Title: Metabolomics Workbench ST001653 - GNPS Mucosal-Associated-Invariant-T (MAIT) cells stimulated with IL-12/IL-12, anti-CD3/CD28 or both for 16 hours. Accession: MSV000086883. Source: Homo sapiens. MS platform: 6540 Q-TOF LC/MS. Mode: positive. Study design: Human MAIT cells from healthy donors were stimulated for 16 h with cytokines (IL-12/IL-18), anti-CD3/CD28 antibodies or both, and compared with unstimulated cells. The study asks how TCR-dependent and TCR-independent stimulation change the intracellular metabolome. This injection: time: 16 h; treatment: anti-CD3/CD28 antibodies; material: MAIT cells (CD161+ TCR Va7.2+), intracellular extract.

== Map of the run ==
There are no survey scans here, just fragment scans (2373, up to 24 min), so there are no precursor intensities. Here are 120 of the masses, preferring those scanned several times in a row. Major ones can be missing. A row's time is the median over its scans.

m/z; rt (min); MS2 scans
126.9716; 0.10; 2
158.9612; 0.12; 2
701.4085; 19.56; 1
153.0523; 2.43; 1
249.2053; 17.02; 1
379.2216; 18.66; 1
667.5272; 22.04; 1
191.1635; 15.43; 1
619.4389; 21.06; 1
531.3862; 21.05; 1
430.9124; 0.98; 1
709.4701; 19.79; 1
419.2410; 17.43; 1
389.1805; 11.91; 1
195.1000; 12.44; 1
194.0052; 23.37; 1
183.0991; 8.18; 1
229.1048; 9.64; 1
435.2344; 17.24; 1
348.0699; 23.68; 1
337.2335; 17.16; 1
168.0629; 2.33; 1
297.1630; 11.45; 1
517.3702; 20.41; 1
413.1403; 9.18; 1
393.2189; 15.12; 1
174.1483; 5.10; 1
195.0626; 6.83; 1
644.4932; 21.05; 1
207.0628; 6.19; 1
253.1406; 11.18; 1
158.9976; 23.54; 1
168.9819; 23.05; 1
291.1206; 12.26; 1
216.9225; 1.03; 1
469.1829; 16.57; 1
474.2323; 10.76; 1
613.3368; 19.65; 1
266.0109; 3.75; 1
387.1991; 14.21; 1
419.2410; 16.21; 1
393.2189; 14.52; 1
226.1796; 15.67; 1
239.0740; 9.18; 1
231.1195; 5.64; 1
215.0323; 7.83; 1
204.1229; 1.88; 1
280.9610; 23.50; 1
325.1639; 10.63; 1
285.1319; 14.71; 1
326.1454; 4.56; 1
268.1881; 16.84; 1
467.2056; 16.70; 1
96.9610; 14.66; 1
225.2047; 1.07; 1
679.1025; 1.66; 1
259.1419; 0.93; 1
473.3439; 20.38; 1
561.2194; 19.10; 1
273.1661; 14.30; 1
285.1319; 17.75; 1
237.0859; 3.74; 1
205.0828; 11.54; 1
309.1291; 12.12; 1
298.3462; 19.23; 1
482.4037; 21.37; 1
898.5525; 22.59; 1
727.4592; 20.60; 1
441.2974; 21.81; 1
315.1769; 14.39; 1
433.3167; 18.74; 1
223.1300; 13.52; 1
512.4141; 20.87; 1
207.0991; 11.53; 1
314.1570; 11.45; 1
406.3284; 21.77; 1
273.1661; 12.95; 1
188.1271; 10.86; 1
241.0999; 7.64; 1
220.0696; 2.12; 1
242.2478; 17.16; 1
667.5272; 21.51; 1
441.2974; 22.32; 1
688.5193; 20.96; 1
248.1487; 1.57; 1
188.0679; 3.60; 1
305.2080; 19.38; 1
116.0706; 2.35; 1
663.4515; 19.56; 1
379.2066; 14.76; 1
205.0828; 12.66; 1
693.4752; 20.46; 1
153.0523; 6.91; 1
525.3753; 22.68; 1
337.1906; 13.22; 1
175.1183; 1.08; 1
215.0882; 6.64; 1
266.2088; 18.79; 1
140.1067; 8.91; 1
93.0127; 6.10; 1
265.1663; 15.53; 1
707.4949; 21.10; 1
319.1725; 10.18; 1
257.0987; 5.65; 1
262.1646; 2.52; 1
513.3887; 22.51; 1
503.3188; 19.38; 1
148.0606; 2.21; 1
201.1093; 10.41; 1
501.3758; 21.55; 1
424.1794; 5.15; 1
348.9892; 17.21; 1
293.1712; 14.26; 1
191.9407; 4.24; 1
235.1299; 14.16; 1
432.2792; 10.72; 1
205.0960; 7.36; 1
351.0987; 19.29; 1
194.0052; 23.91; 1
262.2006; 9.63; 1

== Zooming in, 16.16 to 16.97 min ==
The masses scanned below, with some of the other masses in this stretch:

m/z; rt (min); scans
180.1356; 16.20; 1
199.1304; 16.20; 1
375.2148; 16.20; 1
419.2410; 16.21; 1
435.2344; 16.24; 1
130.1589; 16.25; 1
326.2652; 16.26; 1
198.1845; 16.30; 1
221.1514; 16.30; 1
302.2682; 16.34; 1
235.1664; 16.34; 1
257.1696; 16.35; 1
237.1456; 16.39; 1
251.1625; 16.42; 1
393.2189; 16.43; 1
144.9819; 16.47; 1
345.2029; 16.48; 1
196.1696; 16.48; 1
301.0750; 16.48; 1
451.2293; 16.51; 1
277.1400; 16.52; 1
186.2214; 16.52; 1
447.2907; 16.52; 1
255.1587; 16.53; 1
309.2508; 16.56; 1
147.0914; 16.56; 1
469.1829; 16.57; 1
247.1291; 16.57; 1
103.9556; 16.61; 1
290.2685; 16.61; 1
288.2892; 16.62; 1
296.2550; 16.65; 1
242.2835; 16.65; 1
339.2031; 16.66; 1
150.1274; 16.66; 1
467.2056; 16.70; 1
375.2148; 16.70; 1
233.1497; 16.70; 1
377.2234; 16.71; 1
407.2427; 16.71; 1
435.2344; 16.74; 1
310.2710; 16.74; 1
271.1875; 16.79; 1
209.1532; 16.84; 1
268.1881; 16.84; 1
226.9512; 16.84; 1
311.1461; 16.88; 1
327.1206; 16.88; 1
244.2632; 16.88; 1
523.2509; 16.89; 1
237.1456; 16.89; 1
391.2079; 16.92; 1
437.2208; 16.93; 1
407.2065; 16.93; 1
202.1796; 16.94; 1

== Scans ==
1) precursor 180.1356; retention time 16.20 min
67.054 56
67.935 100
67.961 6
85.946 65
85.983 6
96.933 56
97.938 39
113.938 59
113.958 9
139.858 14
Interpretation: Ion formula probably C9H19NNaO+. This ion alone may not settle the call. Some main peaks are unassigned, so the spectrum may be mixed.

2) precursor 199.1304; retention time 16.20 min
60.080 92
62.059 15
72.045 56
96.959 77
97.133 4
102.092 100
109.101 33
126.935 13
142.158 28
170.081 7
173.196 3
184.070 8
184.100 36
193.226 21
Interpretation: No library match. No confident formula. Low-mass fragments fit 109.101 C8H13+, 62.059 C2H8NO+, 60.080 C3H10N+.

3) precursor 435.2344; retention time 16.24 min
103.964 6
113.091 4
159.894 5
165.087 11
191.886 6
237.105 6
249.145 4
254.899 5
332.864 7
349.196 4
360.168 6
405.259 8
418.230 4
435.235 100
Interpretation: Ion formula probably C22H36NaO7+. This scan alone may not settle the call.

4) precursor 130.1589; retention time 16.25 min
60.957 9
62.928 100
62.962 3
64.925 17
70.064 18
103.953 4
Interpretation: Ion formula probably C8H20N+. This scan alone may not settle the call. Some main peaks are unassigned, so the spectrum may be mixed.

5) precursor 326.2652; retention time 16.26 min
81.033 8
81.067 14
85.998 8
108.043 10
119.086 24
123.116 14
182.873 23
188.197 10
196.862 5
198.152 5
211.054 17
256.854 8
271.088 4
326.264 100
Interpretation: Ion formula probably C17H37NNaO3+. This ion alone may not settle the call.

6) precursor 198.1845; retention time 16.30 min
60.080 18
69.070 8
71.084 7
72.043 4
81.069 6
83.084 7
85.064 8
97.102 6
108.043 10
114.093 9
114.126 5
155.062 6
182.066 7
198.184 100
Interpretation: Likely formula C12H23NO ([M+H]+, ion C12H24NO+).

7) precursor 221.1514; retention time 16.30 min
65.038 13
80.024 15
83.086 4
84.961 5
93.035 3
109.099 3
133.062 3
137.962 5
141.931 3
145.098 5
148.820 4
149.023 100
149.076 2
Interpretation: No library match. No confident formula. Low-mass fragments fit 80.024 C3H2N3+, 65.038 C5H5+.

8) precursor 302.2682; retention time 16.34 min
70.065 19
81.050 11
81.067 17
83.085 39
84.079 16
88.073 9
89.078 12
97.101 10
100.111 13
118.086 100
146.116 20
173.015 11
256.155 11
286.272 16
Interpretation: Ion formula C17H36NO3+; adduct and structure open. (p = 0.97).
Peak formulas, by exact mass: 70.065 C4H8N+; 83.085 C6H11+; 97.101 C7H13+; 118.086 C5H12NO2+ (loss of C12H24O)

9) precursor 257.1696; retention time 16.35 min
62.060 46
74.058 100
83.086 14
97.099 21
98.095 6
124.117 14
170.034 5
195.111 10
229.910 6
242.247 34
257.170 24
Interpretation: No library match. No confident formula. Low-mass fragments fit 83.086 C6H11+, 62.060 C2H8NO+.

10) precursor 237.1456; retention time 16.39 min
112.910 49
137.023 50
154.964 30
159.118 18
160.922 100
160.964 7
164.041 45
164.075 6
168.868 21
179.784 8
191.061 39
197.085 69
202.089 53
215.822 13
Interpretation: Ion formula probably C12H22NaO3+. This ion alone may not settle the call. Some main peaks are unassigned, so the spectrum may be mixed.

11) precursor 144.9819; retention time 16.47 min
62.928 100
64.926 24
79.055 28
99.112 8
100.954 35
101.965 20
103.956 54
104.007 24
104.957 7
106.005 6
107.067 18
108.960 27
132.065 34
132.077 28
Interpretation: Reads as inorganic or metal-containing ion. This scan alone may not settle the call. (p = 0.78)

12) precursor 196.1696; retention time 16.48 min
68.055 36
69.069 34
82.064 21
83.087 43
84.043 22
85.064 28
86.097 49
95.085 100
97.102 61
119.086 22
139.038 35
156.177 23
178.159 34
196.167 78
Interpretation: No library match. No confident formula. Precursor loses H2O to 178.159. Low-mass fragments fit 95.085 C7H11+, 86.097 C5H12N+, 69.069 C5H9+.

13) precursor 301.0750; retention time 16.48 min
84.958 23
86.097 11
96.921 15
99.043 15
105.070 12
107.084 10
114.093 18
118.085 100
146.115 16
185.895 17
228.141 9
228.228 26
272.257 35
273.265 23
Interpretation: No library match. No confident formula. Low-mass fragments fit 105.070 C8H9+, 86.097 C5H12N+.

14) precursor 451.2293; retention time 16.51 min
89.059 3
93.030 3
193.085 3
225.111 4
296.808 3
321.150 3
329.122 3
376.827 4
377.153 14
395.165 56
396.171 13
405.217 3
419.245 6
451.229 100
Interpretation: Ion formula probably C22H36NaO8+. (p = 0.57).
Peak formulas, by exact mass: 193.085 C11H13O3+; 321.150 C12H26NaO8+ (loss of C10H10); 395.165 C18H28NaO8+ (loss of C4H8); 451.229 C22H36NaO8+ precursor

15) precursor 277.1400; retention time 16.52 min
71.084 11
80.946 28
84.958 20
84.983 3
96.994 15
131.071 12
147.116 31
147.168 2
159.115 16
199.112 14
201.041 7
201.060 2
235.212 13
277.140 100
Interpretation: Ion formula probably C14H22NaO4+. This ion alone may not settle the call.

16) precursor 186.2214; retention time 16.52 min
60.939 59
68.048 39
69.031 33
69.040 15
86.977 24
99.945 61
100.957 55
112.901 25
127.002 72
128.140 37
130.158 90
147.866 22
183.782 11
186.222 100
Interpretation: Ion formula probably C12H28N+. Some main peaks are unassigned, so the spectrum may be mixed.

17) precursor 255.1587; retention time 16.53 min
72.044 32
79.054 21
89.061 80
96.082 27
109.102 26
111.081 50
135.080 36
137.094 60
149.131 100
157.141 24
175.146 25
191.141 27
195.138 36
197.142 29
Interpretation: Ion formula probably C14H23O4+.

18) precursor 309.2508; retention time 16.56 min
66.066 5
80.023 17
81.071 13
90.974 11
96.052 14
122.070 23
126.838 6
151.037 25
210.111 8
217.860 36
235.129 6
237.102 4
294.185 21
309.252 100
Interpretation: Ion formula probably C16H34N2NaO2+. This ion alone may not settle the call.

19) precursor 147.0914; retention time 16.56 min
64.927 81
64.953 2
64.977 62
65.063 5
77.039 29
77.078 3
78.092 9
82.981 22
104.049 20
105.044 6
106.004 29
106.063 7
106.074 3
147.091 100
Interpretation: Ion formula probably C9H11N2+. This scan alone may not settle the call. Some main peaks are unassigned, so the spectrum may be mixed.

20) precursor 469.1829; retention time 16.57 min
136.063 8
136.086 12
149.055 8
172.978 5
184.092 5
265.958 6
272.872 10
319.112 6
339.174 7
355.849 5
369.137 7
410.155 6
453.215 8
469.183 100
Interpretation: Ion formula probably C24H30NaO8+. This scan alone may not settle the call.

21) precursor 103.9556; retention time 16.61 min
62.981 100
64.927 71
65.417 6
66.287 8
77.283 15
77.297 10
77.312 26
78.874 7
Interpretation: Reads as inorganic or metal-containing ion. This scan alone may not settle the call. (p = 0.78)

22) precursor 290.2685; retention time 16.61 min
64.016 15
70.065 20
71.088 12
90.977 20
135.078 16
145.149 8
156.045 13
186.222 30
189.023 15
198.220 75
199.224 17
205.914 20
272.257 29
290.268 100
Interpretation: Ion formula probably C16H36NO3+.

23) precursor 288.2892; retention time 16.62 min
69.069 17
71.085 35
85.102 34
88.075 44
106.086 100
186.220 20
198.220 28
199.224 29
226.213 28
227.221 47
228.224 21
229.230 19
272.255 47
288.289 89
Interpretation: Ion formula C17H38NO2+; adduct and structure open.

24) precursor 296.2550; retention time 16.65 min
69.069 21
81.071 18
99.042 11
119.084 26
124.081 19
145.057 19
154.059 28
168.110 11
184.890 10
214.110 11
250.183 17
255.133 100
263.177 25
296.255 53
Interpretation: Ion formula C16H35NNaO2+; adduct and structure open. This ion alone may not settle the call. Some main peaks are unassigned, so the spectrum may be mixed.

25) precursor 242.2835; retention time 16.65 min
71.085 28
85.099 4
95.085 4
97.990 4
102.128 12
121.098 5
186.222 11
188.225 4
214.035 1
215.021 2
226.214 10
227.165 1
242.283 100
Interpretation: Ion formula C16H36N+; adduct and structure open. (p = 0.99). Likely class: Organonitrogen compounds.
Peak formulas, by exact mass: 71.085 C5H11+ (loss of C11H25N); 102.128 C6H16N+ (loss of C10H20); 186.222 C12H28N+ (loss of C4H8); 242.283 C16H36N+ precursor

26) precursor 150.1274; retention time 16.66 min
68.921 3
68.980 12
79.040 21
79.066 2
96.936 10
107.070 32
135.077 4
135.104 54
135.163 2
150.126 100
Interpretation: Ion formula probably C10H16N+.

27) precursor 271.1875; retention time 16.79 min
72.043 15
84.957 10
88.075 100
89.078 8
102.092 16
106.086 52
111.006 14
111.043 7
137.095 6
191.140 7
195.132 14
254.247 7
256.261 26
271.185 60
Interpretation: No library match. No confident formula. Low-mass fragments fit 106.086 C4H12NO2+.

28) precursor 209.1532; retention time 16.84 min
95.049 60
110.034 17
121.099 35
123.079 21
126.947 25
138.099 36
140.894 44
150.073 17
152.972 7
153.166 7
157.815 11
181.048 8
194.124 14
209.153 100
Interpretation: Ion formula probably C13H21O2+. This scan alone may not settle the call. Some main peaks are unassigned, so the spectrum may be mixed.

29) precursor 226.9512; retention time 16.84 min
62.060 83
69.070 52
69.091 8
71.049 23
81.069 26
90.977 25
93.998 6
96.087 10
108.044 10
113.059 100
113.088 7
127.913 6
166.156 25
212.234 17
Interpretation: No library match. No confident formula.

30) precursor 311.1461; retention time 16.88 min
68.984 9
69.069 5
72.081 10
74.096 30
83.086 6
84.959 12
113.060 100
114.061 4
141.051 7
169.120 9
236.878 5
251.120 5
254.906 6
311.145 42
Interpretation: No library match. No confident formula. Low-mass fragments fit 83.086 C6H11+, 74.096 C4H12N+, 72.081 C4H10N+.

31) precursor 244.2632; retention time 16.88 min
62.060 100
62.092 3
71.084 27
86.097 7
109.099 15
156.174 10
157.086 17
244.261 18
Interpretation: Ion formula probably C15H34NO+. This scan alone may not settle the call. (p = 0.79).
Peak formulas, by exact mass: 62.060 C2H8NO+ (loss of C13H26); 86.097 C5H12N+ (loss of C10H22O); 156.174 C10H22N+ (loss of C5H12O); 244.261 C15H34NO+ precursor

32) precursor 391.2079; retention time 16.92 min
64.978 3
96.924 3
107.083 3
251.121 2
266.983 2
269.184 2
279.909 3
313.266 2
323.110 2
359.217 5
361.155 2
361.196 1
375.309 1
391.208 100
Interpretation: Ion formula probably C20H32NaO6+. This ion alone may not settle the call.

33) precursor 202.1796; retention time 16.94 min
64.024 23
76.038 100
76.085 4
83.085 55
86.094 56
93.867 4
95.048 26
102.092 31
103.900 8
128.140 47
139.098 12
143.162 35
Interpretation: Ion formula probably C11H24NO2+. Some main peaks are unassigned, so the spectrum may be mixed.

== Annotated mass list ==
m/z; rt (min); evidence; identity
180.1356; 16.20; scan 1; tentatively C9H19NNaO+ (the spectrum may be mixed)
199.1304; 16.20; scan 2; unknown
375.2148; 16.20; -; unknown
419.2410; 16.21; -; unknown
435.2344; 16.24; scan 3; tentatively C22H36NaO7+
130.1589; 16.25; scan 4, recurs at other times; tentatively C8H20N+ (the spectrum may be mixed) (perhaps background, or a peak's tail)
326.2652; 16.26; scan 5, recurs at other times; tentatively C17H37NNaO3+ (perhaps background, or a peak's tail)
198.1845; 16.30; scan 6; probably C12H23NO [M+H]+
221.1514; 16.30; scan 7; unknown
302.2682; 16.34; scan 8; C17H36NO3+
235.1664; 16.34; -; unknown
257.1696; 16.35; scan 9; unknown
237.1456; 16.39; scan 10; tentatively C12H22NaO3+ (the spectrum may be mixed)
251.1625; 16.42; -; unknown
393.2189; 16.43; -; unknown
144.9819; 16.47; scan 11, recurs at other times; probably an inorganic or metal-containing ion (perhaps background, or a peak's tail)
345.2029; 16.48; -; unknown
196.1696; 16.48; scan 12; unknown
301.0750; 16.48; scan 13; unknown
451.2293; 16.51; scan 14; tentatively C22H36NaO8+
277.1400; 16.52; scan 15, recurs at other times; tentatively C14H22NaO4+ (perhaps background, or a peak's tail)
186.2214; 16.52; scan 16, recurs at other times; tentatively C12H28N+ (the spectrum may be mixed) (perhaps background, or a peak's tail)
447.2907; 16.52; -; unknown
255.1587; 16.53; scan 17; tentatively C14H23O4+
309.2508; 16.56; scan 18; tentatively C16H34N2NaO2+
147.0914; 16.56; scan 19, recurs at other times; tentatively C9H11N2+ (the spectrum may be mixed) (perhaps background, or a peak's tail)
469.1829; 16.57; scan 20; tentatively C24H30NaO8+
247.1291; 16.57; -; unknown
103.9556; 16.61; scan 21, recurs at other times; probably an inorganic or metal-containing ion (perhaps background, or a peak's tail)
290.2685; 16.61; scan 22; tentatively C16H36NO3+
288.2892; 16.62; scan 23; probably C17H38NO2+
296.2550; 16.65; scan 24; probably C16H35NNaO2+ (the spectrum may be mixed)
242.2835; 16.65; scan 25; C16H36N+
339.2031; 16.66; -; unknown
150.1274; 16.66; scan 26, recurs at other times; tentatively C10H16N+ (perhaps background, or a peak's tail)
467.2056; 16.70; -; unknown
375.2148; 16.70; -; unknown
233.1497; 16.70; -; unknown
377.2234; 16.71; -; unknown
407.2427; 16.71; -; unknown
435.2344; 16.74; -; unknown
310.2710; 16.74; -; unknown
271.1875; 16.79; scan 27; unknown
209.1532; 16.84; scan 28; tentatively C13H21O2+ (the spectrum may be mixed)
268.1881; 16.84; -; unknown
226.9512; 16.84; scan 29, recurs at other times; unknown (perhaps background, or a peak's tail)
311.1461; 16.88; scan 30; unknown
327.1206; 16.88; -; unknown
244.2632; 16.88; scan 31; tentatively C15H34NO+
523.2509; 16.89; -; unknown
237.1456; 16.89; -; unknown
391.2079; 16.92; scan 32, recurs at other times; tentatively C20H32NaO6+ (perhaps background, or a peak's tail)
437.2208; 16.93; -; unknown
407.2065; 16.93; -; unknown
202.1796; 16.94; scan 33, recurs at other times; tentatively C11H24NO2+ (the spectrum may be mixed) (perhaps background, or a peak's tail)